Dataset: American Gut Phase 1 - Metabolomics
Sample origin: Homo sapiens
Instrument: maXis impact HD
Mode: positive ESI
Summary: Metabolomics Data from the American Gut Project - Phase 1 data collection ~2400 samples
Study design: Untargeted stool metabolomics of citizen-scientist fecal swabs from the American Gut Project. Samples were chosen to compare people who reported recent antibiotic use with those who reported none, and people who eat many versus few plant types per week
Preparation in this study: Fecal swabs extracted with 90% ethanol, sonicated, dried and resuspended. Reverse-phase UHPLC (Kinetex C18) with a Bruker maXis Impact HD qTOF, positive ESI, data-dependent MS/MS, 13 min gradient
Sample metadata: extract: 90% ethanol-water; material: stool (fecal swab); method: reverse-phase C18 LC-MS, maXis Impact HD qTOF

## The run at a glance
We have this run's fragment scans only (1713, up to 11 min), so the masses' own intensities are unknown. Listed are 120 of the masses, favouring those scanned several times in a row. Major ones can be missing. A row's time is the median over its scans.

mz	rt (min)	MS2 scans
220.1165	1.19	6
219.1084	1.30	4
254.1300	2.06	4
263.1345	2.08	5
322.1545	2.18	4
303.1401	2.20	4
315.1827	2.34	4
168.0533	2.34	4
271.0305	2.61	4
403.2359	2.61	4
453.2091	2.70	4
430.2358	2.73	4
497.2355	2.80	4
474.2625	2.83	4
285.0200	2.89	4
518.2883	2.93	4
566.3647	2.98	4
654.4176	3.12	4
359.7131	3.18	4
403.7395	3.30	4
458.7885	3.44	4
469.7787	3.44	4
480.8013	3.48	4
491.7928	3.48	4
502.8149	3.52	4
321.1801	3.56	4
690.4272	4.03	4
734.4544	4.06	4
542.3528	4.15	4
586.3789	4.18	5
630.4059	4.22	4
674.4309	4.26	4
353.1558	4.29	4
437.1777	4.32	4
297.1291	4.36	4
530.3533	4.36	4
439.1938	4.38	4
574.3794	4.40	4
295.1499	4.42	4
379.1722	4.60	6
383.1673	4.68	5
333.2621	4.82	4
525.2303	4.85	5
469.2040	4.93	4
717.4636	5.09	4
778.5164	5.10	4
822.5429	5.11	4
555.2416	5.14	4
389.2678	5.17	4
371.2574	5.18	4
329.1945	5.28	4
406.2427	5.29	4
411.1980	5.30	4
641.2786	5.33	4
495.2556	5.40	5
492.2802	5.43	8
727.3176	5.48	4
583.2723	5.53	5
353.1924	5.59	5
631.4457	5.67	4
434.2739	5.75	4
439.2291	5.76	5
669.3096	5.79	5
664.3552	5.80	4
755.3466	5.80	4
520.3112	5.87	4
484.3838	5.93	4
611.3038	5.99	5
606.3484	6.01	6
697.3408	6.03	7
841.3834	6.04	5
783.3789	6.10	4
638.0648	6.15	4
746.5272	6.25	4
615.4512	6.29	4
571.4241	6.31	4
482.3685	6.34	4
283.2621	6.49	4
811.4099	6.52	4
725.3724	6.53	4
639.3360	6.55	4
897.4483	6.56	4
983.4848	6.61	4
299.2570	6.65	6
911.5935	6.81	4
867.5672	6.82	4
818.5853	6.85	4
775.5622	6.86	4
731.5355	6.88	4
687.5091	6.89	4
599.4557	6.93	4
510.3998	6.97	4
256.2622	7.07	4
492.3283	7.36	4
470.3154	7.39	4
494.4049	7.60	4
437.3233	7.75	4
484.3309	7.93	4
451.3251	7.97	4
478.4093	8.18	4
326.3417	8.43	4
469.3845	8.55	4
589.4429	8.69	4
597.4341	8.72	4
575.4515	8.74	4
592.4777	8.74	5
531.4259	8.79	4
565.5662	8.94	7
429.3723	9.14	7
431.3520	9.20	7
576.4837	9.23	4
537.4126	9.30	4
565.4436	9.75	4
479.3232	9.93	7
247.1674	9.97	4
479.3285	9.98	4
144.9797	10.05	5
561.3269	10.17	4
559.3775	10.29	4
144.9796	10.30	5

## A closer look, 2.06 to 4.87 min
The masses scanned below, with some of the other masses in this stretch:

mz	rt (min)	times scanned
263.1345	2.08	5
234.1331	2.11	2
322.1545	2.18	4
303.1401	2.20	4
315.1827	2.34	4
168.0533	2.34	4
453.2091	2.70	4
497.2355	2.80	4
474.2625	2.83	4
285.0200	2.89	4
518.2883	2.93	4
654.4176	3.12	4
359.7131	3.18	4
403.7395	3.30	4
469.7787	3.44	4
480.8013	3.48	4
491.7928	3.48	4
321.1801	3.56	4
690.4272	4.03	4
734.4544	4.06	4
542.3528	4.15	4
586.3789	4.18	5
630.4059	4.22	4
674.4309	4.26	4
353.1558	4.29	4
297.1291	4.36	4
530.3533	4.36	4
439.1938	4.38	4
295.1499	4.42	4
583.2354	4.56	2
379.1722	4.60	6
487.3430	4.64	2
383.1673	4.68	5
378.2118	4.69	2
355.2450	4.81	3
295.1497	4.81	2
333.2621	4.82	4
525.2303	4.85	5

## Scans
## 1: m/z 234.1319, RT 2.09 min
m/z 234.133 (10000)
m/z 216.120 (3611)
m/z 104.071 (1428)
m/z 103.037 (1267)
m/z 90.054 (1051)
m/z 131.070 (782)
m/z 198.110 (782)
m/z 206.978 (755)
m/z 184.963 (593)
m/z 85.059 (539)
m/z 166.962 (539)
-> Composition C10H20NO5+; not identified further. This scan alone may not settle the call.

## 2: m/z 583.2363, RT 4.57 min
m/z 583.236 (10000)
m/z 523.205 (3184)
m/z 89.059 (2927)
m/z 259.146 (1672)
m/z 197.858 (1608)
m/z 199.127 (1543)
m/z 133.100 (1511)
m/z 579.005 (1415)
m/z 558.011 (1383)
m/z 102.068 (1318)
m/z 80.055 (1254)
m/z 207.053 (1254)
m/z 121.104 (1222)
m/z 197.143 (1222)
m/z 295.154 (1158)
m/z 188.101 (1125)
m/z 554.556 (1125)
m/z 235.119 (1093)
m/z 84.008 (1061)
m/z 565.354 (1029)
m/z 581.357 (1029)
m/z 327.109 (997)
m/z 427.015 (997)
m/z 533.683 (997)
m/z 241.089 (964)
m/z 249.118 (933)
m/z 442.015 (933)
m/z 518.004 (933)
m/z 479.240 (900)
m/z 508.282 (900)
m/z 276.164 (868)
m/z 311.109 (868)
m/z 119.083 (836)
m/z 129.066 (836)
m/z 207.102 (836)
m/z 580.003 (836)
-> Tentative composition C26H40NaO13+. This scan alone may not settle the call.

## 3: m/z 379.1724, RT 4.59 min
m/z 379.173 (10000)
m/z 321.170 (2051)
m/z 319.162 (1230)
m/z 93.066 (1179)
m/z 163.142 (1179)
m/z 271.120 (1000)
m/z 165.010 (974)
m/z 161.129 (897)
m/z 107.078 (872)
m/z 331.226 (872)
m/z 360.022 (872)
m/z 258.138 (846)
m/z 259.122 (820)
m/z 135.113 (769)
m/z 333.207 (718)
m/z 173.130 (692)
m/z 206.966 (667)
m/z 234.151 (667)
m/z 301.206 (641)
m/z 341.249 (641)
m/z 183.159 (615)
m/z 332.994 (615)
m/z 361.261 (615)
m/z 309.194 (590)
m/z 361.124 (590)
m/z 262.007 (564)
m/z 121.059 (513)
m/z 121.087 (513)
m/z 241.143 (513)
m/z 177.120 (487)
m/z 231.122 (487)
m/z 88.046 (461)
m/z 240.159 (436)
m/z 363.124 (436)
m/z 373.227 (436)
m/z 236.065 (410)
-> Tentative composition C20H27O7+. This scan alone may not settle the call.

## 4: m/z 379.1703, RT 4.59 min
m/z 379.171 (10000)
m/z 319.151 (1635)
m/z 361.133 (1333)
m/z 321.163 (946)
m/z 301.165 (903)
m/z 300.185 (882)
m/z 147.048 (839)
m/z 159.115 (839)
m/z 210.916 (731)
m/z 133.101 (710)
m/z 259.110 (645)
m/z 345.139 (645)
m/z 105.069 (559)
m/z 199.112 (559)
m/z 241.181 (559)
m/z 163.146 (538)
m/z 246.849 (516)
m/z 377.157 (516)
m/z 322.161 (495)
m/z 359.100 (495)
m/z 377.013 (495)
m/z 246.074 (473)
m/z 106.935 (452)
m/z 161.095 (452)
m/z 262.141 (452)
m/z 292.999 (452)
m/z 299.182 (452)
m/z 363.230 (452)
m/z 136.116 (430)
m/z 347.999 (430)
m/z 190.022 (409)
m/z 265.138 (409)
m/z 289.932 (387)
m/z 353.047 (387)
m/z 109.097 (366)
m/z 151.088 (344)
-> Tentative composition C18H28NaO7+. This scan alone may not settle the call.

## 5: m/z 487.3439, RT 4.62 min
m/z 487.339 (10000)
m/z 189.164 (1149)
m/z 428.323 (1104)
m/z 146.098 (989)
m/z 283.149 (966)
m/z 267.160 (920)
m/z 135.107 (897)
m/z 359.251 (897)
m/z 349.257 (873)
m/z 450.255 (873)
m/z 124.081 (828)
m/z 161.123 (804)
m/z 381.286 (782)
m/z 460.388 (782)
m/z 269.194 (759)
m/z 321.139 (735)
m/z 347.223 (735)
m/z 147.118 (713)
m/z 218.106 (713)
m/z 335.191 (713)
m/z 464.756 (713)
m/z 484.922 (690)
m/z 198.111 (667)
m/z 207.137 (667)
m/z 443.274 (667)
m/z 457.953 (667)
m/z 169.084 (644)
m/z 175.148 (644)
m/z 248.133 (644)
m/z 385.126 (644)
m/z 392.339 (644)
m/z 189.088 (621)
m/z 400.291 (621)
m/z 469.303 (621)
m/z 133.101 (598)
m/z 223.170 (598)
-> Tentative composition C30H47O5+. This scan alone may not settle the call.

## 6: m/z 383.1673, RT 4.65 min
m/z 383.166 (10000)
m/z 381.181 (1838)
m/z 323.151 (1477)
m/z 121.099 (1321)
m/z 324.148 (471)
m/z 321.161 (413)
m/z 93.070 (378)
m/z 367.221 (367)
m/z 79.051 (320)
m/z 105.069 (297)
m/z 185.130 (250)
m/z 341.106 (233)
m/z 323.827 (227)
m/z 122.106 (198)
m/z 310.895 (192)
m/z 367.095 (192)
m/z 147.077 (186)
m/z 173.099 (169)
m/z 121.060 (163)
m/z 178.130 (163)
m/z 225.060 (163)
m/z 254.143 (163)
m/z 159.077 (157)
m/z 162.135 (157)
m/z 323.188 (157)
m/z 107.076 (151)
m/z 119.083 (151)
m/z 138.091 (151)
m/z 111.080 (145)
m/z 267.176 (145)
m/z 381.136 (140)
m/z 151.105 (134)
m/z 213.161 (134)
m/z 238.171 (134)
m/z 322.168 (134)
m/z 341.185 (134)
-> Tentative composition C17H28NaO8+.

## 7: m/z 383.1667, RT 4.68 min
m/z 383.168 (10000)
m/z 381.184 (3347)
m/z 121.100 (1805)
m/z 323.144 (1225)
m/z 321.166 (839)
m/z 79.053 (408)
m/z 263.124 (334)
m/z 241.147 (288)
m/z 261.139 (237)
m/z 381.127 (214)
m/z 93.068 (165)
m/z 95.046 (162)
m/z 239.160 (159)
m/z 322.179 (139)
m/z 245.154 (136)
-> Tentative composition C17H28NaO8+. This scan alone may not settle the call.

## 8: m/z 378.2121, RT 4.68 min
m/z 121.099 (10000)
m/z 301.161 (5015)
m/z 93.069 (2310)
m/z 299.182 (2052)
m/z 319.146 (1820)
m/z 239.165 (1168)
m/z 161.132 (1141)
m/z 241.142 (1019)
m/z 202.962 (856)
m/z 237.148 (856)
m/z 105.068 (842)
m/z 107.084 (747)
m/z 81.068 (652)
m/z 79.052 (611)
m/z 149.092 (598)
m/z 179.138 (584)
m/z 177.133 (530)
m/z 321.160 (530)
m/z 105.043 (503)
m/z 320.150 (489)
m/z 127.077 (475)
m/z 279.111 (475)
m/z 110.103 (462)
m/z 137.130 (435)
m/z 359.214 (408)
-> Composition C17H32NO8+; not identified further. This scan alone may not settle the call. Some main peaks are unassigned, so the spectrum may be mixed.

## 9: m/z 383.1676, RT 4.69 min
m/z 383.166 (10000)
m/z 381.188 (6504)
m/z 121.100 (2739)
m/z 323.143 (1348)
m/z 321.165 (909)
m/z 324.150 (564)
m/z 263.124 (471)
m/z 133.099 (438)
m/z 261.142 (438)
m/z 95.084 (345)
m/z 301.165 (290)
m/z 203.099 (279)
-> C17H28NaO8+; most likely C17H28O8 as [M+Na]+. No structure assigned.

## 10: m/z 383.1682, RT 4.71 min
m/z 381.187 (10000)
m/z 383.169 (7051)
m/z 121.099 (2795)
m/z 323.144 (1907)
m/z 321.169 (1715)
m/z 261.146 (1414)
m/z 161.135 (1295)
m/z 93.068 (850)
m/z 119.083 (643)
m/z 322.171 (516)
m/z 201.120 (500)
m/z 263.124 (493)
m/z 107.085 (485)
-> C17H28NaO8+; most likely C17H28O8 as [M+Na]+. No structure assigned.

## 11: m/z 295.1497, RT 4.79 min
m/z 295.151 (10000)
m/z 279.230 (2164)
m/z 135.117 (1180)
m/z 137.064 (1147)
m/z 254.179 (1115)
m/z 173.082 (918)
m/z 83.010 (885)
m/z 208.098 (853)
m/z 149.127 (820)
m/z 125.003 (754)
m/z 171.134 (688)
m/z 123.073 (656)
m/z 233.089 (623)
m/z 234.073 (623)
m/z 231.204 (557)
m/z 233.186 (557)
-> Tentative composition C14H24NaO5+. This scan alone may not settle the call.

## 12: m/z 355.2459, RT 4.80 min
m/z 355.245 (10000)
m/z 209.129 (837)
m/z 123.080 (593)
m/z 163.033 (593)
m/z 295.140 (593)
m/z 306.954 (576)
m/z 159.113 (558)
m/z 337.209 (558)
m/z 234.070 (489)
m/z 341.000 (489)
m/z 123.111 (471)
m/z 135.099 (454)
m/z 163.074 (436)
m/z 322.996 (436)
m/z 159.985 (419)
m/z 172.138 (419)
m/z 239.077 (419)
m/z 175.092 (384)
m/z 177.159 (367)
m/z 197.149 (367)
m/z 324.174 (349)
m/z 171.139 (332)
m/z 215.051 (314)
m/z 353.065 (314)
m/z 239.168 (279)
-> Tentative composition C18H36NaO5+. This ion alone may not settle the call.

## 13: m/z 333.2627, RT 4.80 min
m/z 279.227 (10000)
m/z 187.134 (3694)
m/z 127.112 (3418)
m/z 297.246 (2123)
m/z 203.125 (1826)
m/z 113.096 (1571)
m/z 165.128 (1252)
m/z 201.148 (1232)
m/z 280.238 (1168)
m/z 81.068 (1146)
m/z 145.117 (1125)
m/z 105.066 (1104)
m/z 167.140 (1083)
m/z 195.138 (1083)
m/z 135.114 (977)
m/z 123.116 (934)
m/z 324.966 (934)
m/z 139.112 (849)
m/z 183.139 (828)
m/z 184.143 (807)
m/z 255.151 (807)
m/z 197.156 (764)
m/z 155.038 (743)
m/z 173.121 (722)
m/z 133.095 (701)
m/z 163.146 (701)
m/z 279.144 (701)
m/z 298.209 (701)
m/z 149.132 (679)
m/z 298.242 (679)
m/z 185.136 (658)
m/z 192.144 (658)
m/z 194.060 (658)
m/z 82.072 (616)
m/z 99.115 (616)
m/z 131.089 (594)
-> Tentative composition C18H37O5+.

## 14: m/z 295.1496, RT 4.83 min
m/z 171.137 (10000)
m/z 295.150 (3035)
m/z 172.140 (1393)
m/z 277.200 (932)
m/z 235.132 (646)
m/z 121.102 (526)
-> Tentative composition C14H24NaO5+. This scan alone may not settle the call.

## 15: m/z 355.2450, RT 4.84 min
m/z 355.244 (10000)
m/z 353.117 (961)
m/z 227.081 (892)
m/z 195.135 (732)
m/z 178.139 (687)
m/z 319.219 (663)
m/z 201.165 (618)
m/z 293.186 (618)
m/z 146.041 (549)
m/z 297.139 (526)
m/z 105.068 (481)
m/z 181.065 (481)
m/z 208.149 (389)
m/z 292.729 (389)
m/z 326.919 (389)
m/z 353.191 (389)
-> Composition C18H36NaO5+; not identified further. This ion alone may not settle the call.

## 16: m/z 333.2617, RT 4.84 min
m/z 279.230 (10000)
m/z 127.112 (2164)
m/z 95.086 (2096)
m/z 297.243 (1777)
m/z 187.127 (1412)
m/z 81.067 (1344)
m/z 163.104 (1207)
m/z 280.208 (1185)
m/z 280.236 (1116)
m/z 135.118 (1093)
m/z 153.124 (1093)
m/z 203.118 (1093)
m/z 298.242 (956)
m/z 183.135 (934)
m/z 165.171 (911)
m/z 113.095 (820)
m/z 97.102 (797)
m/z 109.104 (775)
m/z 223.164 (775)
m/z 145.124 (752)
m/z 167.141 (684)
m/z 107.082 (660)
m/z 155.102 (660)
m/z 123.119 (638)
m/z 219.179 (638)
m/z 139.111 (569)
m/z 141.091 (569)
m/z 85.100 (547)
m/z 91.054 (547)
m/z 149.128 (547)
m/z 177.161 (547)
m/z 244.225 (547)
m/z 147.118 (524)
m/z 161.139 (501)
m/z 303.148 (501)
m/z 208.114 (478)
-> C18H37O5+; most likely C18H36O5 as [M+H]+. No structure assigned. This scan alone may not settle the call.
Candidates for C18H36O5 [M+H]+, with the chance of each:
Isophloionolic acid, O=C(O)CCCCCCCC(O)C(O)CCCCCCCCO: 6%
9,10,12-trihydroxyoctadecanoic acid, CCCCCCC(O)CC(O)C(O)CCCCCCCC(=O)O: 4%
9,10,13-trihydroxystearic acid, CCCCCC(O)CCC(O)C(O)CCCCCCCC(=O)O: 3%
something else: 87%

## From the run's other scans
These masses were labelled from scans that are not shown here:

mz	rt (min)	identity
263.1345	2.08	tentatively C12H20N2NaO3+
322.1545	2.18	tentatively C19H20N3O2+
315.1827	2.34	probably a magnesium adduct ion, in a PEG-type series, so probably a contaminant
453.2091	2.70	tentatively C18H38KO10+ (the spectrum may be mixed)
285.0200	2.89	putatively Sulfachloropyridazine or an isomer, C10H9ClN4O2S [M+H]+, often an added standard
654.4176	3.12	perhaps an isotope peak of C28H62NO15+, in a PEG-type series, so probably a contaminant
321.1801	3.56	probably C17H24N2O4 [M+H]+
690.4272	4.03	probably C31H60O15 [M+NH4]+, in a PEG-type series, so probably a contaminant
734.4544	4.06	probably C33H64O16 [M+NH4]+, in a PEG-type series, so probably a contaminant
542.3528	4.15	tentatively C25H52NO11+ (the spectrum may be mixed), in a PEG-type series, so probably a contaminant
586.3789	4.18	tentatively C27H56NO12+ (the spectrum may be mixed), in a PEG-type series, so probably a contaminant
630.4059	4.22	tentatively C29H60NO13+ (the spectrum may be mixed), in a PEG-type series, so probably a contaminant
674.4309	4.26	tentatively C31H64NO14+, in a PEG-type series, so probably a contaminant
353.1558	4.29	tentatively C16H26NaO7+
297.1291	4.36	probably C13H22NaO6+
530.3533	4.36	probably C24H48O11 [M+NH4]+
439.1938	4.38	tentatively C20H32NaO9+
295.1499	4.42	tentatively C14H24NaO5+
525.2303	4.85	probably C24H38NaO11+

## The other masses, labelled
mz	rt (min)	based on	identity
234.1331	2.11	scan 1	probably C10H20NO5+
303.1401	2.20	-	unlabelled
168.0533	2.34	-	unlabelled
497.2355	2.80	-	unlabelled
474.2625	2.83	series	likely an ethoxylated polymer, one of a series with steps of C2H4O
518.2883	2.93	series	likely an ethoxylated polymer, one of a series with steps of C2H4O
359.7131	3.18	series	likely an ethoxylated polymer, one of a series with steps of C2H4O
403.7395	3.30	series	likely an ethoxylated polymer, one of a series with steps of C2H4O
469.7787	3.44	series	likely an ethoxylated polymer, one of a series with steps of C2H4O
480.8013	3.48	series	likely an ethoxylated polymer, one of a series with steps of C2H4O
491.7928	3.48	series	likely an ethoxylated polymer, one of a series with steps of C2H4O
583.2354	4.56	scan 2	tentatively C26H40NaO13+
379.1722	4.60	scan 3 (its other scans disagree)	tentatively C20H27O7+
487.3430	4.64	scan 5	tentatively C30H47O5+
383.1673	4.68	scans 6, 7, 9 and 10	probably C17H28O8 [M+Na]+
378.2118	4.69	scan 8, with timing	probably [M+NH4]+ of the molecule that gives 383.1673 (C17H28O8)
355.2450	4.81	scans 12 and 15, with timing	probably [M+Na]+ of the molecule that gives 333.2621 (C18H36O5)
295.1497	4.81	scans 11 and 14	tentatively C14H24NaO5+
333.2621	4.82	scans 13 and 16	probably C18H36O5 [M+H]+

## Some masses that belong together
- At 4.68 min, 2 masses probably come from one molecule, C17H28O8: 383.1673 [M+Na]+ and 378.2118 [M+NH4]+.
- At 4.82 min, 2 masses probably come from one molecule, C18H36O5: 333.2621 [M+H]+ and 355.2450 [M+Na]+.